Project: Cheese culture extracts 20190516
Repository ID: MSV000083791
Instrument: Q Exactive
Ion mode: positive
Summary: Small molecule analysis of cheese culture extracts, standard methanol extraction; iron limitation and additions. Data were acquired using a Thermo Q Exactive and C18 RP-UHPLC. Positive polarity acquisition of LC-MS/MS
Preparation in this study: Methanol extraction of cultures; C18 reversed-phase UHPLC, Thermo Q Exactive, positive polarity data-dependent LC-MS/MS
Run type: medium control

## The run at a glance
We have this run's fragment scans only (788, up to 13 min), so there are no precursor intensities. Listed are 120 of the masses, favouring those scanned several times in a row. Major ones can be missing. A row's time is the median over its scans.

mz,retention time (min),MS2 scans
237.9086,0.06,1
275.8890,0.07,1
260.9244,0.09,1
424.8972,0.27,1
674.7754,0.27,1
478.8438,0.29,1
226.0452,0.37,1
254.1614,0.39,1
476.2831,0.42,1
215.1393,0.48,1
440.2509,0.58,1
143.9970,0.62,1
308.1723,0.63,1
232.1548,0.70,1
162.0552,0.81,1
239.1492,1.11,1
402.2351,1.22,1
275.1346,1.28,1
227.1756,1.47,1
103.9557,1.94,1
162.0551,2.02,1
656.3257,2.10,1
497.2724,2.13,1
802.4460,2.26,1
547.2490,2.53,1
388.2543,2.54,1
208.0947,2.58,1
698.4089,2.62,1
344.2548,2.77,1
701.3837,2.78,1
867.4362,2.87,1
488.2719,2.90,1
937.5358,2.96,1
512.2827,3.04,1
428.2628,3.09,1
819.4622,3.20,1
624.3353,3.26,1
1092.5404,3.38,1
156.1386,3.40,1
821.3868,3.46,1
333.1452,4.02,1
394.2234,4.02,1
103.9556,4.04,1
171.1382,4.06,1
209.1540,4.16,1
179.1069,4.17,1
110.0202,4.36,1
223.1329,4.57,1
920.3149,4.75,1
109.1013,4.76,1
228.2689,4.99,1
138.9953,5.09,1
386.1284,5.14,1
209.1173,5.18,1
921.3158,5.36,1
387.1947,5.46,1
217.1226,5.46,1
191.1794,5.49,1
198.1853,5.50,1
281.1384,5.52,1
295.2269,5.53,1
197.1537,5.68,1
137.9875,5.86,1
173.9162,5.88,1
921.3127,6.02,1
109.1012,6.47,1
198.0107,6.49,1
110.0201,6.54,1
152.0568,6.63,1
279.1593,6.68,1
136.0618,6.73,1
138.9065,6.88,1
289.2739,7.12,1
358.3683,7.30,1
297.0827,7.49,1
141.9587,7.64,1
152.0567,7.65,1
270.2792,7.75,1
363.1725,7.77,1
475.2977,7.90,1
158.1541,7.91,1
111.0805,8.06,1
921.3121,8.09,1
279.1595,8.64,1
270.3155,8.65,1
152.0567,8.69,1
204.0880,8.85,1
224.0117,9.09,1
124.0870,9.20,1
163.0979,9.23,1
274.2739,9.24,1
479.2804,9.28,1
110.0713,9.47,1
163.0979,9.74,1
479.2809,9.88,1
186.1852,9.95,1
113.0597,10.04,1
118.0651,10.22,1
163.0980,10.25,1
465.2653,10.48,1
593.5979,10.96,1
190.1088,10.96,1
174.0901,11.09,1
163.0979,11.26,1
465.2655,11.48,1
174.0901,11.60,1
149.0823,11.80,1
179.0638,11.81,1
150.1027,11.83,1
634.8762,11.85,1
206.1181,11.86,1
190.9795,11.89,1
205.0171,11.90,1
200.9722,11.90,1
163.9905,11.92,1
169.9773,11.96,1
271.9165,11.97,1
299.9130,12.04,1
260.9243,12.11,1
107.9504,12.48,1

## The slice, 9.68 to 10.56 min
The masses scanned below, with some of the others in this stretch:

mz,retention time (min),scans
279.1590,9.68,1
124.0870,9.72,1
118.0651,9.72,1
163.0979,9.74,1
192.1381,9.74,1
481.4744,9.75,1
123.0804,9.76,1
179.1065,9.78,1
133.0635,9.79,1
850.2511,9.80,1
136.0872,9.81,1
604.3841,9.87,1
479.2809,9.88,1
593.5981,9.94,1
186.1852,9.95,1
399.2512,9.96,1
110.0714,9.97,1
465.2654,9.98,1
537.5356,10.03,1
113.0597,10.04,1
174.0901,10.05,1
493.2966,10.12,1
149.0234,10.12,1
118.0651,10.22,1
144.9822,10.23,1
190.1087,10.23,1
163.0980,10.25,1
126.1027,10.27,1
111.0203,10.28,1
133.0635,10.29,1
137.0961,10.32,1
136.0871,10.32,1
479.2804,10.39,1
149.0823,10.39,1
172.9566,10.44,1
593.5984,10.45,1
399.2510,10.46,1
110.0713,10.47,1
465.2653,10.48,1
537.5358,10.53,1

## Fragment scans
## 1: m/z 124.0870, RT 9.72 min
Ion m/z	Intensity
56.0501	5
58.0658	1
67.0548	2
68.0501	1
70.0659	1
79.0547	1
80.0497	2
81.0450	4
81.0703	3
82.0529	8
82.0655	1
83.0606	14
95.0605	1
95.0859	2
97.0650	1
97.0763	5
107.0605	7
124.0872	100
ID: Ion formula C6H10N3+; adduct and structure open. Confidence 1.00.
Fragment ions:
  56.0501 = C3H6N+ (loss of C3H4N2)
  58.0658 = C3H8N+ (loss of C3H2N2)
  67.0548 = C5H7+ (loss of CH3N3)
  68.0501 = C4H6N+ (loss of C2H4N2)
  70.0659 = C4H8N+ (loss of C2H2N2)
  80.0497 = C5H6N+ (loss of CH4N2)
  81.0450 = C4H5N2+ (loss of C2H5N)
  82.0655 = C5H8N+ (loss of CH2N2)
  83.0606 = C4H7N2+ (loss of C2H3N)
  95.0605 = C5H7N2+ (loss of CH3N)
  97.0763 = C5H9N2+ (loss of HCN)
  107.0605 = C6H7N2+ (loss of NH3)
  124.0872 = precursor

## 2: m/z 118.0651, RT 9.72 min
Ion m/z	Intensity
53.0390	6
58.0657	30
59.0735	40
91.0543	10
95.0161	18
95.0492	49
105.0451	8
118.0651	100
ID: Ion formula C8H8N+; adduct and structure open.

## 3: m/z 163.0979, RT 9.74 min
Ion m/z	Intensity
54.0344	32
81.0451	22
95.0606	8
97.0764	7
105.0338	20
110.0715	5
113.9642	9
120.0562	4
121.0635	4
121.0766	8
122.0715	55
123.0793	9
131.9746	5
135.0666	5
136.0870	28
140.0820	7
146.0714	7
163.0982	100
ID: Ion formula C8H11N4+; adduct and structure open. Confidence 1.00.
Fragment ions:
  54.0344 = C3H4N+ (loss of C5H7N3)
  81.0451 = C4H5N2+ (loss of C4H6N2)
  95.0606 = C5H7N2+ (loss of C3H4N2)
  97.0764 = C5H9N2+ (loss of C3H2N2)
  110.0715 = C5H8N3+ (loss of C3H3N)
  120.0562 = C6H6N3+ (loss of C2H5N)
  121.0766 = C7H9N2+ (loss of CH2N2)
  122.0715 = C6H8N3+ (loss of C2H3N)
  123.0793 = C6H9N3+•
  135.0666 = C6H7N4+ (loss of C2H4)
  136.0870 = C7H10N3+ (loss of HCN)
  146.0714 = C8H8N3+ (loss of NH3)
  163.0982 = precursor

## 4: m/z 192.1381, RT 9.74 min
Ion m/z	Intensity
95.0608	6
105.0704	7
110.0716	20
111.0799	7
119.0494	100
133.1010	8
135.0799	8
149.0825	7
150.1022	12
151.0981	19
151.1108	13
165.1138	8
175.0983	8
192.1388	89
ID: Ion formula C12H18NO+; adduct and structure open. Confidence 1.00. Class: Benzene and substituted derivatives.
Fragment ions:
  105.0704 = C8H9+ (loss of C4H9NO)
  111.0799 = C7H11O+ (loss of C5H7N)
  119.0494 = C8H7O+ (loss of C4H11N)
  133.1010 = C10H13+ (loss of C2H5NO)
  135.0799 = C9H11O+ (loss of C3H7N)
  192.1388 = precursor

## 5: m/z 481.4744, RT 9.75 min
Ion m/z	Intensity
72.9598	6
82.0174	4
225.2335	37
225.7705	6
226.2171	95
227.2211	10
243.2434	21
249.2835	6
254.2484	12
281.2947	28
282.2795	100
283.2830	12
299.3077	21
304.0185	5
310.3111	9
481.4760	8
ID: Ion C30H61N2O2+, likely [M+H]+ of C30H60N2O2; structure open. Confidence 0.97.
Structure candidates for C30H60N2O2 [M+H]+, most likely first:
  CCCCCCCCCCCCCCCC(=O)NCCNC(=O)CCCCCCCCCCC (in silico) 18%
  something else 82%
Fragment ions:
  225.2335 = C14H29N2+
  226.2171 = C14H28NO+
  243.2434 = C14H31N2O+
  254.2484 = C16H32NO+
  281.2947 = C18H37N2+
  282.2795 = C18H36NO+ (loss of C12H25NO)
  310.3111 = C20H40NO+ (loss of C10H21NO)
  481.4760 = precursor

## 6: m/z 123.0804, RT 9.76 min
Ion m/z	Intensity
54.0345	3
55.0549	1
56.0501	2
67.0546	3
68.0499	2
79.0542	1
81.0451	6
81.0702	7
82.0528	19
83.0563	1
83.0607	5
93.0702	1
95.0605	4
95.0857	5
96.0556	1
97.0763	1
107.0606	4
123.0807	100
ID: Ion formula C8H11O+; adduct and structure open.

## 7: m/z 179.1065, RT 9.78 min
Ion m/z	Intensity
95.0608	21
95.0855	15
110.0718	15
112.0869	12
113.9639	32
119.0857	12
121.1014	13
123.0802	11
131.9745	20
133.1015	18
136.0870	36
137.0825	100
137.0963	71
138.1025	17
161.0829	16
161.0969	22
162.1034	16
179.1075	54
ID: Ion C11H15O2+, likely [M+H]+ of C11H14O2; structure open.

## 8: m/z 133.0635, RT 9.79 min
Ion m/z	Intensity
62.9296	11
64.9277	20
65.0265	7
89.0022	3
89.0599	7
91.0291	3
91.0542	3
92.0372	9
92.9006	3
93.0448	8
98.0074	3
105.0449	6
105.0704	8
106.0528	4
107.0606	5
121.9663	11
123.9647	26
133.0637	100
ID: Precursor loses HCN to 106.0528. Fragments with one fitting formula: 105.0704 C8H9+, 105.0449 C6H5N2+, 93.0448 C5H5N2+, 91.0542 C7H7+, 91.0291 C5H3N2+.

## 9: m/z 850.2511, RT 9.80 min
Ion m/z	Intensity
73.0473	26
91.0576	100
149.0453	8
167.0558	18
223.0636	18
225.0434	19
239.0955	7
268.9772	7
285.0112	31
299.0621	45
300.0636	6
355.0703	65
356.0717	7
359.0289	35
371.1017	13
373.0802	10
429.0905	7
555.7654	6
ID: Likely siloxane background ion. Confidence 0.95.

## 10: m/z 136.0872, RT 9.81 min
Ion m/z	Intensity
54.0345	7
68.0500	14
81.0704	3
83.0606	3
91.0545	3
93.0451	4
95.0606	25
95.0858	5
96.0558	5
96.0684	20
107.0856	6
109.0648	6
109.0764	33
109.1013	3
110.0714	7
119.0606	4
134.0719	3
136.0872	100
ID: Ion formula C7H10N3+; adduct and structure open. Confidence 1.00.
Fragment ions:
  54.0345 = C3H4N+ (loss of C4H6N2)
  68.0500 = C4H6N+ (loss of C3H4N2)
  81.0704 = C6H9+ (loss of CHN3)
  83.0606 = C4H7N2+ (loss of C3H3N)
  93.0451 = C5H5N2+ (loss of C2H5N)
  95.0606 = C5H7N2+ (loss of C2H3N)
  96.0558 = C4H6N3+ (loss of C3H4)
  109.0764 = C6H9N2+ (loss of HCN)
  110.0714 = C5H8N3+ (loss of C2H2)
  119.0606 = C7H7N2+ (loss of NH3)
  136.0872 = precursor

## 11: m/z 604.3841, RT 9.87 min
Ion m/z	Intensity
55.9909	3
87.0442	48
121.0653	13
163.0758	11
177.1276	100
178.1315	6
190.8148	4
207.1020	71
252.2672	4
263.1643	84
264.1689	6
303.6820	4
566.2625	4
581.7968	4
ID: Likely Cc1cc(CCC(=O)OCCOCCOCCOC(=O)CCc2cc(C)c(O)c(C(C)(C)C)c2)cc(C(C)(C)C)c1O (C34H50O8, [M+NH4]+). Confidence 0.72. Class: Benzene and substituted derivatives.
Structure candidates for C34H50O8 [M+NH4]+, most likely first:
  Cc1cc(CCC(=O)OCCOCCOCCOC(=O)CCc2cc(C)c(O)c(C(C)(C)C)c2)cc(C(C)(C)C)c1O 72%
  something else 28%
Fragment ions:
  87.0442 = C4H7O2+
  121.0653 = C8H9O+
  163.0758 = C10H11O2+
  177.1276 = C12H17O+ from *Cc1cc(C)c(O)c(C(C)(C)C)c1
  207.1020 = C12H15O3+
  263.1643 = C16H23O3+ from *CCOC(=O)CCc1cc(C)c(O)c(C(C)(C)C)c1

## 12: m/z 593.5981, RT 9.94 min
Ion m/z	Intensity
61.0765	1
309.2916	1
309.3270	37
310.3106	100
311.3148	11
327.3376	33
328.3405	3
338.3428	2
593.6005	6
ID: [M+H]+ of C38H76N2O2; probably CCCCCCCCCCCCCCCCCC(=O)NCCNC(=O)CCCCCCCCCCCCCCCCC or a near isomer. Confidence 0.75. Class: Fatty Acyls.
Fragment ions:
  309.3270 = C20H41N2+
  310.3106 = C20H40NO+
  327.3376 = C20H43N2O+
  593.6005 = precursor

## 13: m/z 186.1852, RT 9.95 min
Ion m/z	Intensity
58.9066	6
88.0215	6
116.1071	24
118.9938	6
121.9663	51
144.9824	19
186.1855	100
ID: Tentative composition C11H24NO+. This spectrum alone may not be enough to confirm it.

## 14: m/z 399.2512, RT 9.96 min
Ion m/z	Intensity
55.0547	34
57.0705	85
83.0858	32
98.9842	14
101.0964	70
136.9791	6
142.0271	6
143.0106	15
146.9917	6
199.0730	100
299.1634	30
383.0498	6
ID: Tri(butoxyethyl)phosphate, CCCCOCCOP(=O)(OCCOCCCC)OCCOCCCC or a close isomer (C18H39O7P, [M+H]+). Confidence 0.96. Class: Organic phosphoric acids and derivatives.
Structure candidates for C18H39O7P [M+H]+, most likely first:
  Tri(butoxyethyl)phosphate, CCCCOCCOP(=O)(OCCOCCCC)OCCOCCCC 48%
  something else 52%
Fragment ions:
  55.0547 = C4H7+
  57.0705 = C4H9+
  83.0858 = C6H11+
  98.9842 = H4O4P+
  101.0964 = C6H13O+
  143.0106 = C2H8O5P+
  199.0730 = C6H16O5P+
  299.1634 = C12H28O6P+ (loss of C6H12O)

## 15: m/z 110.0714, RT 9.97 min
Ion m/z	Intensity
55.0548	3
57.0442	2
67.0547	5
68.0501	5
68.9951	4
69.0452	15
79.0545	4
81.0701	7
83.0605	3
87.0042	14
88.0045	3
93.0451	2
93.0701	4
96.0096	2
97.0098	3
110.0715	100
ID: Ion formula C5H8N3+; adduct and structure open.

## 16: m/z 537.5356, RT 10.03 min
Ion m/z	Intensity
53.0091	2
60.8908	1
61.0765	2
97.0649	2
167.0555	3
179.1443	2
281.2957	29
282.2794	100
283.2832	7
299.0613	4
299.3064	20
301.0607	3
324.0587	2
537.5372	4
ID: Tentatively N-[2-(hexadecanoylamino)ethyl]hexadecanamide, CCCCCCCCCCCCCCCC(=O)NCCNC(=O)CCCCCCCCCCCCCCC or a related isomer (C34H68N2O2, [M+H]+). Confidence 0.64. Class: Fatty Acyls.
Fragment ions:
  281.2957 = C18H37N2+
  282.2794 = C18H36NO+
  299.3064 = C18H39N2O+
  537.5372 = precursor

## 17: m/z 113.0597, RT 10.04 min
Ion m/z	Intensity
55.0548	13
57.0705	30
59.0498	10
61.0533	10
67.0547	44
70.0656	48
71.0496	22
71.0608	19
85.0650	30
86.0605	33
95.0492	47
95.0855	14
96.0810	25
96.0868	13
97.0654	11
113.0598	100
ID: Precursor loses H2O to 95.0492, CO to 85.0650, C2H2O to 71.0496, CH2O2 to 67.0547. Fragments with one fitting formula: 97.0654 C6H9O+, 95.0492 C6H7O+, 85.0650 C5H9O+, 71.0608 C3H7N2+, 71.0496 C4H7O+, 67.0547 C5H7+, 59.0498 C3H7O+, 57.0705 C4H9+, 55.0548 C4H7+.

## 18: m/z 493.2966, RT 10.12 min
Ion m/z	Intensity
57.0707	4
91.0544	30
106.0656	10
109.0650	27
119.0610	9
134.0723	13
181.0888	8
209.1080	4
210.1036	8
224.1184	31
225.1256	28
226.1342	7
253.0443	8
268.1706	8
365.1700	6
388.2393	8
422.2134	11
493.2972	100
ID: Tentative composition C32H37N4O+. Confidence 0.83.
Structure candidates for C32H36N4O [M+H]+, most likely first:
  Cc1ccccc1N=Nc1ccc(N=Nc2c(O)cc(CCCCCC(C)C)c3ccccc23)c(C)c1 32%
  something else 68%
Fragment ions:
  57.0707 = C4H9+
  91.0544 = C7H7+
  106.0656 = C7H8N+
  109.0650 = C7H9O+
  119.0610 = C7H7N2+
  134.0723 = C7H8N3+
  181.0888 = C13H11N+•
  209.1080 = C14H13N2+
  210.1036 = C13H12N3+
  224.1184 = C14H14N3+
  225.1256 = C14H15N3+•
  226.1342 = C14H16N3+
  268.1706 = C18H22NO+
  388.2393 = C25H30N3O+ (loss of C7H7N)
  493.2972 = precursor

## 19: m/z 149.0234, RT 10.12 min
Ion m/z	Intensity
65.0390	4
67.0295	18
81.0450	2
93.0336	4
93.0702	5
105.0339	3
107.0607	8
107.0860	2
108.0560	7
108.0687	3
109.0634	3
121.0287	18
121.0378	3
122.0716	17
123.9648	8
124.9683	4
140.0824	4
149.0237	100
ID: Tentative composition C8H5O3+.

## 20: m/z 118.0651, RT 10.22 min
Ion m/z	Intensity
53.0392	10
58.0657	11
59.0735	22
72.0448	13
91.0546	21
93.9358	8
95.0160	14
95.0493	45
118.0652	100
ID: Ion formula C8H8N+; adduct and structure open.

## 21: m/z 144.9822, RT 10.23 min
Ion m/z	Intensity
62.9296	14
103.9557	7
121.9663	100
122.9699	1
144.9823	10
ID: Likely inorganic or metal-containing ion. Confidence 0.80.

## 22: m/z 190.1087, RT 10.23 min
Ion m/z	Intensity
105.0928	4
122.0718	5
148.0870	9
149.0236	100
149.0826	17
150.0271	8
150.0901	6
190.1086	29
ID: Tentative composition C9H12N5+. This spectrum alone may not be enough to confirm it. Some main peaks are unassigned, so the spectrum may be mixed.

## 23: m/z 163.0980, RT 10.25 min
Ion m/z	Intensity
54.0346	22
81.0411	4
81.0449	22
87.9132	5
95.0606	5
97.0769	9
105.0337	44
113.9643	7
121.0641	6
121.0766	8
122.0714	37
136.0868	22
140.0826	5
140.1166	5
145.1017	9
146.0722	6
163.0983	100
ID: Ion formula C8H11N4+; adduct and structure open. A better scan would help confirm this. Confidence 0.98.
Fragment ions:
  54.0346 = C3H4N+ (loss of C5H7N3)
  81.0449 = C4H5N2+ (loss of C4H6N2)
  95.0606 = C5H7N2+ (loss of C3H4N2)
  97.0769 = C5H9N2+ (loss of C3H2N2)
  121.0641 = C6H7N3+•
  121.0766 = C7H9N2+ (loss of CH2N2)
  122.0714 = C6H8N3+ (loss of C2H3N)
  136.0868 = C7H10N3+ (loss of HCN)
  146.0722 = C8H8N3+ (loss of NH3)
  163.0983 = precursor

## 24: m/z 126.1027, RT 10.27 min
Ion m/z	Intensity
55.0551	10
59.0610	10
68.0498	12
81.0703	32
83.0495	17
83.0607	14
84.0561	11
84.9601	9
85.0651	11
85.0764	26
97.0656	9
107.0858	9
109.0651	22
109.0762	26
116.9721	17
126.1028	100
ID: Ion formula C6H12N3+; adduct and structure open.

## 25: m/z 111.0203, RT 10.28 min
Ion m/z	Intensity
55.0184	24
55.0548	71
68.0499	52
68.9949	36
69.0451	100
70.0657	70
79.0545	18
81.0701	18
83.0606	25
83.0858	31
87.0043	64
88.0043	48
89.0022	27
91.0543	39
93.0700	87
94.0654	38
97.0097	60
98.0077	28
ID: Fragments with one fitting formula: 55.0184 C3H3O+.

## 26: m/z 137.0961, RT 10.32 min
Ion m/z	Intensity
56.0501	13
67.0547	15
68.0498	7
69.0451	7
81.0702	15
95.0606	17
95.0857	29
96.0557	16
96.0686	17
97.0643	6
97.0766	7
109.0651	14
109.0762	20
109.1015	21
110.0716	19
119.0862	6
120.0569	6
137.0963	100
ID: Ion formula C9H13O+; adduct and structure open.

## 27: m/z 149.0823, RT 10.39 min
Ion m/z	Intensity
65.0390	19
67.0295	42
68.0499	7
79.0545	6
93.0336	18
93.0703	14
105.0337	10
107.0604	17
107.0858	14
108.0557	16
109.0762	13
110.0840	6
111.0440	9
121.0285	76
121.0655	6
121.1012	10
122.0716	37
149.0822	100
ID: Ion C7H9N4+, likely [M+H]+ of C7H8N4; structure open.

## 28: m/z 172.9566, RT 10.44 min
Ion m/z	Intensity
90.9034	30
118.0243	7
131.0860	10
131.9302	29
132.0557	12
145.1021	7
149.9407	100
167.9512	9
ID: Likely inorganic or metal-containing ion. Confidence 0.80.

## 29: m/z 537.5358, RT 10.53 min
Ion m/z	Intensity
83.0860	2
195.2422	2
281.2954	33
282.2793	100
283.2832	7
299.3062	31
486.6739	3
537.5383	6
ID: Tentatively N-[2-(hexadecanoylamino)ethyl]hexadecanamide, CCCCCCCCCCCCCCCC(=O)NCCNC(=O)CCCCCCCCCCCCCCC or a related isomer (C34H68N2O2, [M+H]+). Confidence 0.68. Class: Fatty Acyls.
Fragment ions:
  281.2954 = C18H37N2+
  282.2793 = C18H36NO+
  299.3062 = C18H39N2O+
  537.5383 = precursor

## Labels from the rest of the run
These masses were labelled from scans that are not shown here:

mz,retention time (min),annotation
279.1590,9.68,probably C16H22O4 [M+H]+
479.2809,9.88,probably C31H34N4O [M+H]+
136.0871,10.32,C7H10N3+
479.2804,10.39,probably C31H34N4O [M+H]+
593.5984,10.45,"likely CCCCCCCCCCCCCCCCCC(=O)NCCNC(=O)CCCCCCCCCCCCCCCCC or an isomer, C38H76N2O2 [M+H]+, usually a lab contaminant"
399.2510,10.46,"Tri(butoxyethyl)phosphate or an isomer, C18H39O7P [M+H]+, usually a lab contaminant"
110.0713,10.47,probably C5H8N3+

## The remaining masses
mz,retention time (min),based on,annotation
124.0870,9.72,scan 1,C6H10N3+
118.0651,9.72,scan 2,probably C8H8N+
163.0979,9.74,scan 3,C8H11N4+
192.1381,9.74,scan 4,C12H18NO+
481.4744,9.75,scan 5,probably C30H60N2O2 [M+H]+
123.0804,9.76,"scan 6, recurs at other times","probably C8H11O+ (perhaps background, or a peak's tail)"
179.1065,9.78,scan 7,probably C11H14O2 [M+H]+
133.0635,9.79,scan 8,unknown
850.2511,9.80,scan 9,probably a siloxane background ion
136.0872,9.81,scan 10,C7H10N3+
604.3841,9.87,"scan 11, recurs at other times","likely Cc1cc(CCC(=O)OCCOCCOCCOC(=O)CCc2cc(C)c(O)c(C(C)(C)C)c2)cc(C(C)(C)C)c1O, C34H50O8 [M+NH4]+, usually a lab contaminant (perhaps background, or a peak's tail)"
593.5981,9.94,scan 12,"likely CCCCCCCCCCCCCCCCCC(=O)NCCNC(=O)CCCCCCCCCCCCCCCCC or an isomer, C38H76N2O2 [M+H]+, usually a lab contaminant"
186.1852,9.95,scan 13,tentatively C11H24NO+
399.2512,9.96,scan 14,"Tri(butoxyethyl)phosphate or an isomer, C18H39O7P [M+H]+, usually a lab contaminant"
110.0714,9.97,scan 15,probably C5H8N3+
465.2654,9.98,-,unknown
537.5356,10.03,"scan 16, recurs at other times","tentatively N-[2-(hexadecanoylamino)ethyl]hexadecanamide or an isomer, C34H68N2O2 [M+H]+, usually a lab contaminant (perhaps background, or a peak's tail)"
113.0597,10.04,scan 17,unknown
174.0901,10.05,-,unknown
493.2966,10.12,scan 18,tentatively C32H37N4O+
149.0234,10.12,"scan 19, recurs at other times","tentatively C8H5O3+ (perhaps background, or a peak's tail)"
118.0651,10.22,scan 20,probably C8H8N+
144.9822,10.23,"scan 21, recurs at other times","probably an inorganic or metal-containing ion (perhaps background, or a peak's tail)"
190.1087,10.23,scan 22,tentatively C9H12N5+ (the spectrum may be mixed)
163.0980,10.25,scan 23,probably C8H11N4+
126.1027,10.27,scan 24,probably C6H12N3+
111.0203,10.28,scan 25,unknown
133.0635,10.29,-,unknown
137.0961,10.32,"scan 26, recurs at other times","probably C9H13O+ (perhaps background, or a peak's tail)"
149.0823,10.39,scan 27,probably C7H8N4 [M+H]+
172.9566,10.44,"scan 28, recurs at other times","probably an inorganic or metal-containing ion (perhaps background, or a peak's tail)"
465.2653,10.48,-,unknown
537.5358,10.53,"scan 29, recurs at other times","tentatively N-[2-(hexadecanoylamino)ethyl]hexadecanamide or an isomer, C34H68N2O2 [M+H]+, usually a lab contaminant (perhaps background, or a peak's tail)"